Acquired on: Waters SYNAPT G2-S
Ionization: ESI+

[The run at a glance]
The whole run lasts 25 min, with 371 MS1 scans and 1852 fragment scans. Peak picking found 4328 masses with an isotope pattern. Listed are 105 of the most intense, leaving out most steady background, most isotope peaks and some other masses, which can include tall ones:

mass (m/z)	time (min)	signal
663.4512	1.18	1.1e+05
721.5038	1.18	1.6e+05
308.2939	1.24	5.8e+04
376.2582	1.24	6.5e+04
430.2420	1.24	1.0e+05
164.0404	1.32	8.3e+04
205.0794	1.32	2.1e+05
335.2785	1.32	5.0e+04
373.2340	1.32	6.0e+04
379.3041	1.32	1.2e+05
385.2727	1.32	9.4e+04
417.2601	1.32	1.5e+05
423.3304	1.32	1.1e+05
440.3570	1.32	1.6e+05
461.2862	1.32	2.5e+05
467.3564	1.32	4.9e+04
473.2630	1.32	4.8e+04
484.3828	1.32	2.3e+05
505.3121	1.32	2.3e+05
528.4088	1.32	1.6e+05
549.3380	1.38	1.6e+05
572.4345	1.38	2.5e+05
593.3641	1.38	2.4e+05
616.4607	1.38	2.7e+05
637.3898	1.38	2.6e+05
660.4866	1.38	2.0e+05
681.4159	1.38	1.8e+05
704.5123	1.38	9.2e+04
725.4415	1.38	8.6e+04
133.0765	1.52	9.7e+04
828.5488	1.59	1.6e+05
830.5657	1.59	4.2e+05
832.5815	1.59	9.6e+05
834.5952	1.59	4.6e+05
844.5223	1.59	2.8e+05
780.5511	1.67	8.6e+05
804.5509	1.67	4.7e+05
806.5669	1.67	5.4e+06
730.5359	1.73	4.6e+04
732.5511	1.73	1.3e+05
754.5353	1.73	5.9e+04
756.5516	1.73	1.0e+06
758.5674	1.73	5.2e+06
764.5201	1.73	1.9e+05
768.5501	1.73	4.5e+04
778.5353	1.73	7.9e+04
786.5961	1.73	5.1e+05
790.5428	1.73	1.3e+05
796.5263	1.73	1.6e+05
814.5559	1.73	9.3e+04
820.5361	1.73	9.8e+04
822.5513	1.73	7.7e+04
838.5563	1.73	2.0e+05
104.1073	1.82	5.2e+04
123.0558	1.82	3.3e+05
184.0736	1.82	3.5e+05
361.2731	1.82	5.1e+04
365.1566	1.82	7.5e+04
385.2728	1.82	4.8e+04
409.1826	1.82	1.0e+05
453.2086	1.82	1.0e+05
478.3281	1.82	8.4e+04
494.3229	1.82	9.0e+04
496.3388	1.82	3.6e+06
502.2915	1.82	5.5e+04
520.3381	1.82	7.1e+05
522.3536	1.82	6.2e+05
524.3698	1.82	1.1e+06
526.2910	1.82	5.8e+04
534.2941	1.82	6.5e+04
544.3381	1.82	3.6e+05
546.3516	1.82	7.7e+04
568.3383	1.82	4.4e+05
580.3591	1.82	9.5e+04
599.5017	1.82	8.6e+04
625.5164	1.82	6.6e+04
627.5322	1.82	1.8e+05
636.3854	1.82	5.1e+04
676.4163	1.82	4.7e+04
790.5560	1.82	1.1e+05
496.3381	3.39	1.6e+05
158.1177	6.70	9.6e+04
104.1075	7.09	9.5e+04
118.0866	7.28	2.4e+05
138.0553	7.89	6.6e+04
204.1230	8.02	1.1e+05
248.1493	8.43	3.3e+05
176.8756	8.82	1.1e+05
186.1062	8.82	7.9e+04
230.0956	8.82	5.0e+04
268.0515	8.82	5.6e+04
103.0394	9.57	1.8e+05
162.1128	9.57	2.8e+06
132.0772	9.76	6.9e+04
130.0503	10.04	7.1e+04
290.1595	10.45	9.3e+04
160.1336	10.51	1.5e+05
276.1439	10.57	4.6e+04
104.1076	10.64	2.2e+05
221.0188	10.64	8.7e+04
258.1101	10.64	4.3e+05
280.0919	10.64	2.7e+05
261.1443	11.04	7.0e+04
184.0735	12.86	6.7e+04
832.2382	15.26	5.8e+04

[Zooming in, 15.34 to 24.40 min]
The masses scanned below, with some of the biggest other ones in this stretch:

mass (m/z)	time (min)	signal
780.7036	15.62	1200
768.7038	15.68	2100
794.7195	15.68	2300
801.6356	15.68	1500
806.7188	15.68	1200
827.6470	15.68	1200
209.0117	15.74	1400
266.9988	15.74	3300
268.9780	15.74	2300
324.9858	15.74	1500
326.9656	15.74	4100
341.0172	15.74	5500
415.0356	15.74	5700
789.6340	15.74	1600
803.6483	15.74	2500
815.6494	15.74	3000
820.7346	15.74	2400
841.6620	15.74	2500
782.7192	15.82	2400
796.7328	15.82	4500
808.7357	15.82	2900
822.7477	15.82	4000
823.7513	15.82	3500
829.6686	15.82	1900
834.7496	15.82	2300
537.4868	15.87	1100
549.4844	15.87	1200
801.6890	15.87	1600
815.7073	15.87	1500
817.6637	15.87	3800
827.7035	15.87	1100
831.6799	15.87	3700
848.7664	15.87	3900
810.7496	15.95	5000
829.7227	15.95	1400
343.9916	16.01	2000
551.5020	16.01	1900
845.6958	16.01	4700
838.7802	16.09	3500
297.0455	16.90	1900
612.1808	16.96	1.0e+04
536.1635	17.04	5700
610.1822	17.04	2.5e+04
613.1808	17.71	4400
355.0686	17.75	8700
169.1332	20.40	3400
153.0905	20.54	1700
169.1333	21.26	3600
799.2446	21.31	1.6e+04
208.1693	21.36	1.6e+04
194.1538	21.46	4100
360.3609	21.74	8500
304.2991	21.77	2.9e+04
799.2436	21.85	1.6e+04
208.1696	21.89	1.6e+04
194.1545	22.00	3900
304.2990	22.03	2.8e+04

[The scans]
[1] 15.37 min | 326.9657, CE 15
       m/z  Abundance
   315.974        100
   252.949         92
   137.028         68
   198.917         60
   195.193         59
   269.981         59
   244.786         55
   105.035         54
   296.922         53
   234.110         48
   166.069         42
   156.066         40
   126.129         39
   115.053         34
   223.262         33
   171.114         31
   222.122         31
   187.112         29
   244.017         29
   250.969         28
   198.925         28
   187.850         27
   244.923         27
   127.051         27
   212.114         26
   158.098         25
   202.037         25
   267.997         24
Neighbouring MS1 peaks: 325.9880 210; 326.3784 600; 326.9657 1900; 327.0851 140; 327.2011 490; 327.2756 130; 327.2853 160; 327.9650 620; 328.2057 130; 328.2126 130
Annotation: By mass alone: 126.129 C8H16N+. No formula scored well. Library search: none. The spectrum may be mixed.

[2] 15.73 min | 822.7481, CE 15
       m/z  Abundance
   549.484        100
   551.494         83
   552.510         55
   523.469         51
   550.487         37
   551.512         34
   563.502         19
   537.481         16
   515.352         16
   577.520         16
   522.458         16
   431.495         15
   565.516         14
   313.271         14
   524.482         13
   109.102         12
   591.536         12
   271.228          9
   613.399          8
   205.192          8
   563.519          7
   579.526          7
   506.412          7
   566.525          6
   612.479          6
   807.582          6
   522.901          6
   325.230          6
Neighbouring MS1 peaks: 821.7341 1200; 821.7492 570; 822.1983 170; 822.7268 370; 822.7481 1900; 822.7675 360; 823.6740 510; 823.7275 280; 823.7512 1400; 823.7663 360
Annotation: Fragment formulas: 577.520 C37H69O4+, 563.502 C36H67O4+, 523.469 C33H63O4+. Best ion formula, uncertain: C51H100NO6+. Confidence 0.80. The spectrum may be mixed.

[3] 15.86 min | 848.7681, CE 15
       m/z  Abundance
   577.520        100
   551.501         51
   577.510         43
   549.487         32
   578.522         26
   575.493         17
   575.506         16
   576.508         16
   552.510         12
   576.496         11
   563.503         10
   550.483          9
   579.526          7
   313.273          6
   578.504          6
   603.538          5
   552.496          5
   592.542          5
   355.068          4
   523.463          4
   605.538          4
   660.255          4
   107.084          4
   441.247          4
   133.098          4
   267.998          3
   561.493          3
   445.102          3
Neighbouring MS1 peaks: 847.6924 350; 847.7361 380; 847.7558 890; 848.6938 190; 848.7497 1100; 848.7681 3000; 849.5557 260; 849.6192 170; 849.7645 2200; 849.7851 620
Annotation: Fragment formulas: 577.520 C37H69O4+, 551.501 C35H67O4+. Ion formula C53H102NO6+; adduct and structure open. Confidence 0.94.

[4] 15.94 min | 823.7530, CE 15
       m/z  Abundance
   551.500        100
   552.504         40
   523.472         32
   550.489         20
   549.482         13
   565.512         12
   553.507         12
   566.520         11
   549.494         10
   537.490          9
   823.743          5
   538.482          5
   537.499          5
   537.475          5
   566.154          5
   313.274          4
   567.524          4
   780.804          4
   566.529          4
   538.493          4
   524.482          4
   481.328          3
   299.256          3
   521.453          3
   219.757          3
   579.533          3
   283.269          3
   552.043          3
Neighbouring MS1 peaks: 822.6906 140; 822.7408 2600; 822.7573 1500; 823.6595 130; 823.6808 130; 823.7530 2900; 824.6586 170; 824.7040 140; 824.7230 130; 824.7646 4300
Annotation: Best ion formula, uncertain: C51H100NO6+. The selected precursor is its M+1 isotope peak. Confidence 0.85.

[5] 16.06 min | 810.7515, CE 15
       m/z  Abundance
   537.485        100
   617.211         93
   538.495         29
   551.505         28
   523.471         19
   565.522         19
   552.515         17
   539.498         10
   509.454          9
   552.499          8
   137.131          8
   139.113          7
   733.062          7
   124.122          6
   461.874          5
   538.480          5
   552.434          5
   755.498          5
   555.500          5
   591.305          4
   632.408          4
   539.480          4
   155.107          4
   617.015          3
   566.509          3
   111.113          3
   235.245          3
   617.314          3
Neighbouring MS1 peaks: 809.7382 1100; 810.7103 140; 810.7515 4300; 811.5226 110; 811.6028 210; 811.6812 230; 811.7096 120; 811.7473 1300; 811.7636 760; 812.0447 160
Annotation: Assigned ions: 551.505 C35H67O4+, 537.485 C34H65O4+, 523.471 C33H63O4+. [M+NH4]+ of TG 47:0, C50H96O6 (rule-based lipid annotation).

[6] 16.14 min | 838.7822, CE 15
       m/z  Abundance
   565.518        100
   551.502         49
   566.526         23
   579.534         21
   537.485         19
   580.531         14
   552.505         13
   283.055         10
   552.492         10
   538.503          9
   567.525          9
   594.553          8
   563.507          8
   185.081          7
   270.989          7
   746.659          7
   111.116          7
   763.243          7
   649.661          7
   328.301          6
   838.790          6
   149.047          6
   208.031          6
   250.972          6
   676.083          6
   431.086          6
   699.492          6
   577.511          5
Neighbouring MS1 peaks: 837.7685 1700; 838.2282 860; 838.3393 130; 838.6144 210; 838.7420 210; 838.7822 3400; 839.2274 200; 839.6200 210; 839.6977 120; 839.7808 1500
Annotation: [M+NH4]+ of TG 49:0, C52H100O6 (rule-based lipid annotation). Only the total of carbons and double bonds is known.

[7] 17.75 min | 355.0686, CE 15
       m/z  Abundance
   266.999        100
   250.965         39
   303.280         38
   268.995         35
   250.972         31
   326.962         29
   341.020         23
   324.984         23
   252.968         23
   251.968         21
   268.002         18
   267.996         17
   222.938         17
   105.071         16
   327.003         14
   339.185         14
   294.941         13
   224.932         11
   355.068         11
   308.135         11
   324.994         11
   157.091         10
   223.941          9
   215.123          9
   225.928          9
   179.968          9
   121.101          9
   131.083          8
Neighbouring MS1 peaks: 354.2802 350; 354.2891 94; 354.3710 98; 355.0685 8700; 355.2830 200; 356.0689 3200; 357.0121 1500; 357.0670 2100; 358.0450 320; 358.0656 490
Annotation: By mass alone: 121.101 C9H13+, 105.071 C8H9+. No formula scored well. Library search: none.

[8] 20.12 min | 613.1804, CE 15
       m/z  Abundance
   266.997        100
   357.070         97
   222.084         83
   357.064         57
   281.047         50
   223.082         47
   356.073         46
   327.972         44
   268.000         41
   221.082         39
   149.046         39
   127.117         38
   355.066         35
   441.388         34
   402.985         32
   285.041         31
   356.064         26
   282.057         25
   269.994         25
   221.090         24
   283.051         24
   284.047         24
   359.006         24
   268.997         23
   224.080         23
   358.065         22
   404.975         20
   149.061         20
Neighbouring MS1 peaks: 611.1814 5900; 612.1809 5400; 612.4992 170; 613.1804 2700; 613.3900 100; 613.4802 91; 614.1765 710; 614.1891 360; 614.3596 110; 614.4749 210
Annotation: Formula candidates: C19H38N2O18P+, score 0.11. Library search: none.

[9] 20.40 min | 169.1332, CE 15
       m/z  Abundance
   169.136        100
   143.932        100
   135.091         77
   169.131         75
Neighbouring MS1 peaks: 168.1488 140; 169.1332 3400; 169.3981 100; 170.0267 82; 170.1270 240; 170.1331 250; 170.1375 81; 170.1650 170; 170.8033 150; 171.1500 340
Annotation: Best ion formula, uncertain: C9H17N2O+. This scan alone may not settle the call.

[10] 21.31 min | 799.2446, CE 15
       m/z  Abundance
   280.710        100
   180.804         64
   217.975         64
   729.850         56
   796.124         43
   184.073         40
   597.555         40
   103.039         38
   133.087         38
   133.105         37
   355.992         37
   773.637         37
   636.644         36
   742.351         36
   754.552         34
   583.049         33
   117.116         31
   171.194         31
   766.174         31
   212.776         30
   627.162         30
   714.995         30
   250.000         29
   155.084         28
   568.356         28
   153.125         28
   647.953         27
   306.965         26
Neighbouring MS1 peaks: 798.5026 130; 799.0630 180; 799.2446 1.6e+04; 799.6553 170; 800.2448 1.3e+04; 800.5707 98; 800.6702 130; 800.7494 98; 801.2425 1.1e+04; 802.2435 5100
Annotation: By mass alone: 133.087 C6H13O3+, 103.039 C4H7O3+. No formula scored well. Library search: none.

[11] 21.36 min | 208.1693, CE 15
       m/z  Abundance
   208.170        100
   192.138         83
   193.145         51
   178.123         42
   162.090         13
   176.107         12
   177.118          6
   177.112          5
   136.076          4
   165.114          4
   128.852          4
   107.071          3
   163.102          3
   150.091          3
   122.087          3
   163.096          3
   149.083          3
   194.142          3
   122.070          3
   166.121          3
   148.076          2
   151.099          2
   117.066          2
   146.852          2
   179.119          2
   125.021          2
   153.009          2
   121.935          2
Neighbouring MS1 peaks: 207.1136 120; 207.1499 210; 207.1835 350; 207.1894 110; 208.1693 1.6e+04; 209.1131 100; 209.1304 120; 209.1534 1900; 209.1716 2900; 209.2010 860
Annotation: Best ion formula, uncertain: C13H22NO+. This ion alone may not settle the call. Confidence 0.72.

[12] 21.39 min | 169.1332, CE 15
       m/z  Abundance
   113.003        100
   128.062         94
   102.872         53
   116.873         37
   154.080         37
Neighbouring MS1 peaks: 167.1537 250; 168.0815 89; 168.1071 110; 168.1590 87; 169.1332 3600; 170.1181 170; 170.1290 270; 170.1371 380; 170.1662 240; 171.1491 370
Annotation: Best ion formula, uncertain: C9H17N2O+. This scan alone may not settle the call. Much of the strong signal is not assigned to this ion.

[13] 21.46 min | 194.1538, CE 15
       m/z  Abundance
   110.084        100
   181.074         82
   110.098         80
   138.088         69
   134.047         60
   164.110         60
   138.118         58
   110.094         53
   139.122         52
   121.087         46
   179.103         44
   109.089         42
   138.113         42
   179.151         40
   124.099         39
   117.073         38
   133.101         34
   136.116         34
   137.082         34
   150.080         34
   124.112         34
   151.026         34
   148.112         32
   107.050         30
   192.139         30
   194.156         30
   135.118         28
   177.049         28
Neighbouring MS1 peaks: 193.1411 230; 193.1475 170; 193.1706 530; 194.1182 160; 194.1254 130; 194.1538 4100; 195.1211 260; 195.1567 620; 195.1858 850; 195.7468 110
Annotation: Losses from the precursor: C2H6O to 148.112. Fragments: 133.101 C10H13+, 110.098 C7H12N+. Best ion formula, uncertain: C12H20NO+. Much of the strong signal is not assigned to this ion.

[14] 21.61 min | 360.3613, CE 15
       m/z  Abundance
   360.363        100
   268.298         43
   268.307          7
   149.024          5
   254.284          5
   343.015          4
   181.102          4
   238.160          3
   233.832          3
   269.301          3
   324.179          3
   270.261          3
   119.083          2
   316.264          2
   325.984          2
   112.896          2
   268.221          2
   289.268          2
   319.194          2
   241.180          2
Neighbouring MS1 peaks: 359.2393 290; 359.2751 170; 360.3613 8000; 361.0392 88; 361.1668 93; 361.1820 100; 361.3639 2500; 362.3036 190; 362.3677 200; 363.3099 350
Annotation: Ion formula C25H46N+; adduct and structure open.

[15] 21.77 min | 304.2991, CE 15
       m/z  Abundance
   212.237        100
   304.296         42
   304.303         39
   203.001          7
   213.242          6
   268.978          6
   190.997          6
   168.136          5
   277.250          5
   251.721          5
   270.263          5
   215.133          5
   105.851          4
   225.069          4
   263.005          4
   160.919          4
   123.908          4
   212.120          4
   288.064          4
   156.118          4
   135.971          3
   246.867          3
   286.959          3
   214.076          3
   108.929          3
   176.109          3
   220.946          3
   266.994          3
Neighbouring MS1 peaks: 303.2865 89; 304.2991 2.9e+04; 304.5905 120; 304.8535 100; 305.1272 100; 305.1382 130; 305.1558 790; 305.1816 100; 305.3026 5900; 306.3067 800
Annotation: Tentatively Benzododecinium, CCCCCCCCCCCC[N+](C)(C)Cc1ccccc1 or a related isomer (C21H38N, [M]+). Confidence 0.56.

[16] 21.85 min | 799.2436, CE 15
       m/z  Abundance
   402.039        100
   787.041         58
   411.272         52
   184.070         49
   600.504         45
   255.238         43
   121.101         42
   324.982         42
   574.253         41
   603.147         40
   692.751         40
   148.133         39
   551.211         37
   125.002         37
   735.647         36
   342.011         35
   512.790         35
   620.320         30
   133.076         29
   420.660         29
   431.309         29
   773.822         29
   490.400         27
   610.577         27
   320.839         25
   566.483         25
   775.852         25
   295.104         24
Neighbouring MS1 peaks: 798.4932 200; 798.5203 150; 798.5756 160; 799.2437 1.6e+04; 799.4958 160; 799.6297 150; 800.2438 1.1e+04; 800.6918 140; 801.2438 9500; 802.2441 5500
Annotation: By mass alone: 148.133 C7H18NO2+, 133.076 C8H9N2+, 121.101 C9H13+. No formula scored well. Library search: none.

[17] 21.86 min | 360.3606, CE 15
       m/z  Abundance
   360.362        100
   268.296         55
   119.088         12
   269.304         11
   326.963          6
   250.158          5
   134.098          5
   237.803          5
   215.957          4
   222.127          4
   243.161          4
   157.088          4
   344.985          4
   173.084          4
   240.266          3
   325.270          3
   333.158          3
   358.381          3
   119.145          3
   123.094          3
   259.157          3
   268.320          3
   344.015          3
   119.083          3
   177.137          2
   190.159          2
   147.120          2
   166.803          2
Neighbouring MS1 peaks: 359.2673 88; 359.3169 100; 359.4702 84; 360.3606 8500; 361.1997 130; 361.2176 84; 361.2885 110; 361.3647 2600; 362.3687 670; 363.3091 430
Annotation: Best ion formula, uncertain: C25H46N+.

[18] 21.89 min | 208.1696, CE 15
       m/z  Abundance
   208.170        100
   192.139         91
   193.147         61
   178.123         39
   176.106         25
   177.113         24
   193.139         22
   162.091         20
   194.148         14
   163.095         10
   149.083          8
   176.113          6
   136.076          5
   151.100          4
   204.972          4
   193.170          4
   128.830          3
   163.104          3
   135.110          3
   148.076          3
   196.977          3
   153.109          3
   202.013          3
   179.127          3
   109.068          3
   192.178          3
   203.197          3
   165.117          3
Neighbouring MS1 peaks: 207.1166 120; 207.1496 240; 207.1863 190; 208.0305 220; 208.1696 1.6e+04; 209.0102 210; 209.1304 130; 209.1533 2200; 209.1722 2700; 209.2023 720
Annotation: Formula candidates: C13H22NO+, score 0.39. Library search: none.

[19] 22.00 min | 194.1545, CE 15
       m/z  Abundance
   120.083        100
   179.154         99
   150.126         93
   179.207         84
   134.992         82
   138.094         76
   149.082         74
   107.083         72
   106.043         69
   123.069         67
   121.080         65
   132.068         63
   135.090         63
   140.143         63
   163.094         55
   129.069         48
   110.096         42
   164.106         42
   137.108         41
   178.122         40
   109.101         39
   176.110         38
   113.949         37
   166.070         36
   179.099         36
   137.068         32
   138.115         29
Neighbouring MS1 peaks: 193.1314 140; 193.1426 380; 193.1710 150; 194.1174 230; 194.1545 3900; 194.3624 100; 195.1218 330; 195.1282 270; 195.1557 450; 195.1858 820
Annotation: Best ion formula, uncertain: C12H20NO+. This scan alone may not settle the call. Much of the strong signal is not assigned to this ion.

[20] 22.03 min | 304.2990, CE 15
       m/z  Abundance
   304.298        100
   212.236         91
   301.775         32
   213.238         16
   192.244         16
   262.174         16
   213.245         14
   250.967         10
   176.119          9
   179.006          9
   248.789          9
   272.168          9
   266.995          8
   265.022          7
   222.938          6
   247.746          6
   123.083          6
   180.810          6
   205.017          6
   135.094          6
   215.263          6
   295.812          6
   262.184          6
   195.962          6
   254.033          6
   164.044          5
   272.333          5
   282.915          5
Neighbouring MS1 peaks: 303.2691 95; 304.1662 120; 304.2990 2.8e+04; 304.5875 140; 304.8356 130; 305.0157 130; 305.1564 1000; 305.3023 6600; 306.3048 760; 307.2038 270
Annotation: Tentatively Benzododecinium, CCCCCCCCCCCC[N+](C)(C)Cc1ccccc1 or a related isomer (C21H38N, [M]+). Confidence 0.56.

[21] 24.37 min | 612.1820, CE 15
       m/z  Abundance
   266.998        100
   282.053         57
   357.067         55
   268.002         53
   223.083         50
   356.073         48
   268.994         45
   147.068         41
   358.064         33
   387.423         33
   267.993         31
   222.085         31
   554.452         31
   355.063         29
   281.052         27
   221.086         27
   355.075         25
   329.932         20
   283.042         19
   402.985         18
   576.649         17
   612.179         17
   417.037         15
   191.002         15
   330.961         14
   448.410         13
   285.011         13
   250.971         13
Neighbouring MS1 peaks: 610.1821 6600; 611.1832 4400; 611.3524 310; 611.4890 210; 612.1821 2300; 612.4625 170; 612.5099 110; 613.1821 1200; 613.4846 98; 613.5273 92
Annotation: Reads as siloxane background ion. This scan alone may not settle the call. Confidence 0.93.

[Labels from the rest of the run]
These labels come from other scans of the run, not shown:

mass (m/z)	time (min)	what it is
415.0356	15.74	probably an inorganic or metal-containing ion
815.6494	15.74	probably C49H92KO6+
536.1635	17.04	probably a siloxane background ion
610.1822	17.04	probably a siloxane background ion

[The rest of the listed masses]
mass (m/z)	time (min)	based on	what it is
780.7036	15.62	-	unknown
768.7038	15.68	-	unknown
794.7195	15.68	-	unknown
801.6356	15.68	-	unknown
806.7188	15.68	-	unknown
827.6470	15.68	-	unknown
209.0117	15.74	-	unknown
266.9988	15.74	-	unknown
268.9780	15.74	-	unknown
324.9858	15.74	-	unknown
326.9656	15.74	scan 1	unknown
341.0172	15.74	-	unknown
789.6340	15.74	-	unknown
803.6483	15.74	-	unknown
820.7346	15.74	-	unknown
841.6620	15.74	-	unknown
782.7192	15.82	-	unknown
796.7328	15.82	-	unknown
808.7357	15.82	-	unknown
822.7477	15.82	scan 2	tentatively C51H100NO6+ (the spectrum may be mixed)
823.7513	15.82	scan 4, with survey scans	probably an isotope peak of 822.7477
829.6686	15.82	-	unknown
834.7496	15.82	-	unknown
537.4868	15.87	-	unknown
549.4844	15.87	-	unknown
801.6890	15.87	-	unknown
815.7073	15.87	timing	probably [M+Na]+ of the molecule that gives 810.7496 (TG 47:0)
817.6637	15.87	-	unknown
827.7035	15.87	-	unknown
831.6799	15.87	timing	probably [M+K]+ of the molecule that gives 810.7496 (TG 47:0)
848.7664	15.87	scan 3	C53H102NO6+
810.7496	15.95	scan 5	TG 47:0, C50H96O6 [M+NH4]+
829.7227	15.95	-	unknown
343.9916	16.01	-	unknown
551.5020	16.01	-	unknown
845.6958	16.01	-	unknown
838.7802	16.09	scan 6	TG 49:0, C52H100O6 [M+NH4]+
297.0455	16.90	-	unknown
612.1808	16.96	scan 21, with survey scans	probably an isotope peak of 610.1822
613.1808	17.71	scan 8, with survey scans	probably an isotope peak of 610.1822
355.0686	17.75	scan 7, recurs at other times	unknown (perhaps background, or a peak's tail)
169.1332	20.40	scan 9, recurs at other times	tentatively C9H17N2O+ (perhaps background, or a peak's tail)
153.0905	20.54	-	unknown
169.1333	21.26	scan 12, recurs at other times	tentatively C9H17N2O+ (the spectrum may be mixed) (perhaps background, or a peak's tail)
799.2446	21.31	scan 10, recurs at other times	unknown (perhaps background, or a peak's tail)
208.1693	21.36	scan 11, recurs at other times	tentatively C13H22NO+ (perhaps background, or a peak's tail)
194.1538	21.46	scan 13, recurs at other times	tentatively C12H20NO+ (the spectrum may be mixed) (perhaps background, or a peak's tail)
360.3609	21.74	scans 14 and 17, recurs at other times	probably C25H46N+ (perhaps background, or a peak's tail)
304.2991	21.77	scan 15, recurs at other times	tentatively Benzododecinium or an isomer, C21H38N [M]+, usually a lab contaminant (perhaps background, or a peak's tail)
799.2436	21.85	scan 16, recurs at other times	unknown (perhaps background, or a peak's tail)
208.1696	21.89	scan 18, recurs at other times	unknown (perhaps background, or a peak's tail)
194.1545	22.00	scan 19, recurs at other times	tentatively C12H20NO+ (the spectrum may be mixed) (perhaps background, or a peak's tail)
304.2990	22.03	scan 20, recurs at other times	tentatively Benzododecinium or an isomer, C21H38N [M]+, usually a lab contaminant (perhaps background, or a peak's tail)

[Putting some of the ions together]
- At 15.95 min, 3 masses probably come from one molecule, TG 47:0 (C50H96O6): 810.7496 [M+NH4]+, 815.7073 [M+Na]+ and 831.6799 [M+K]+.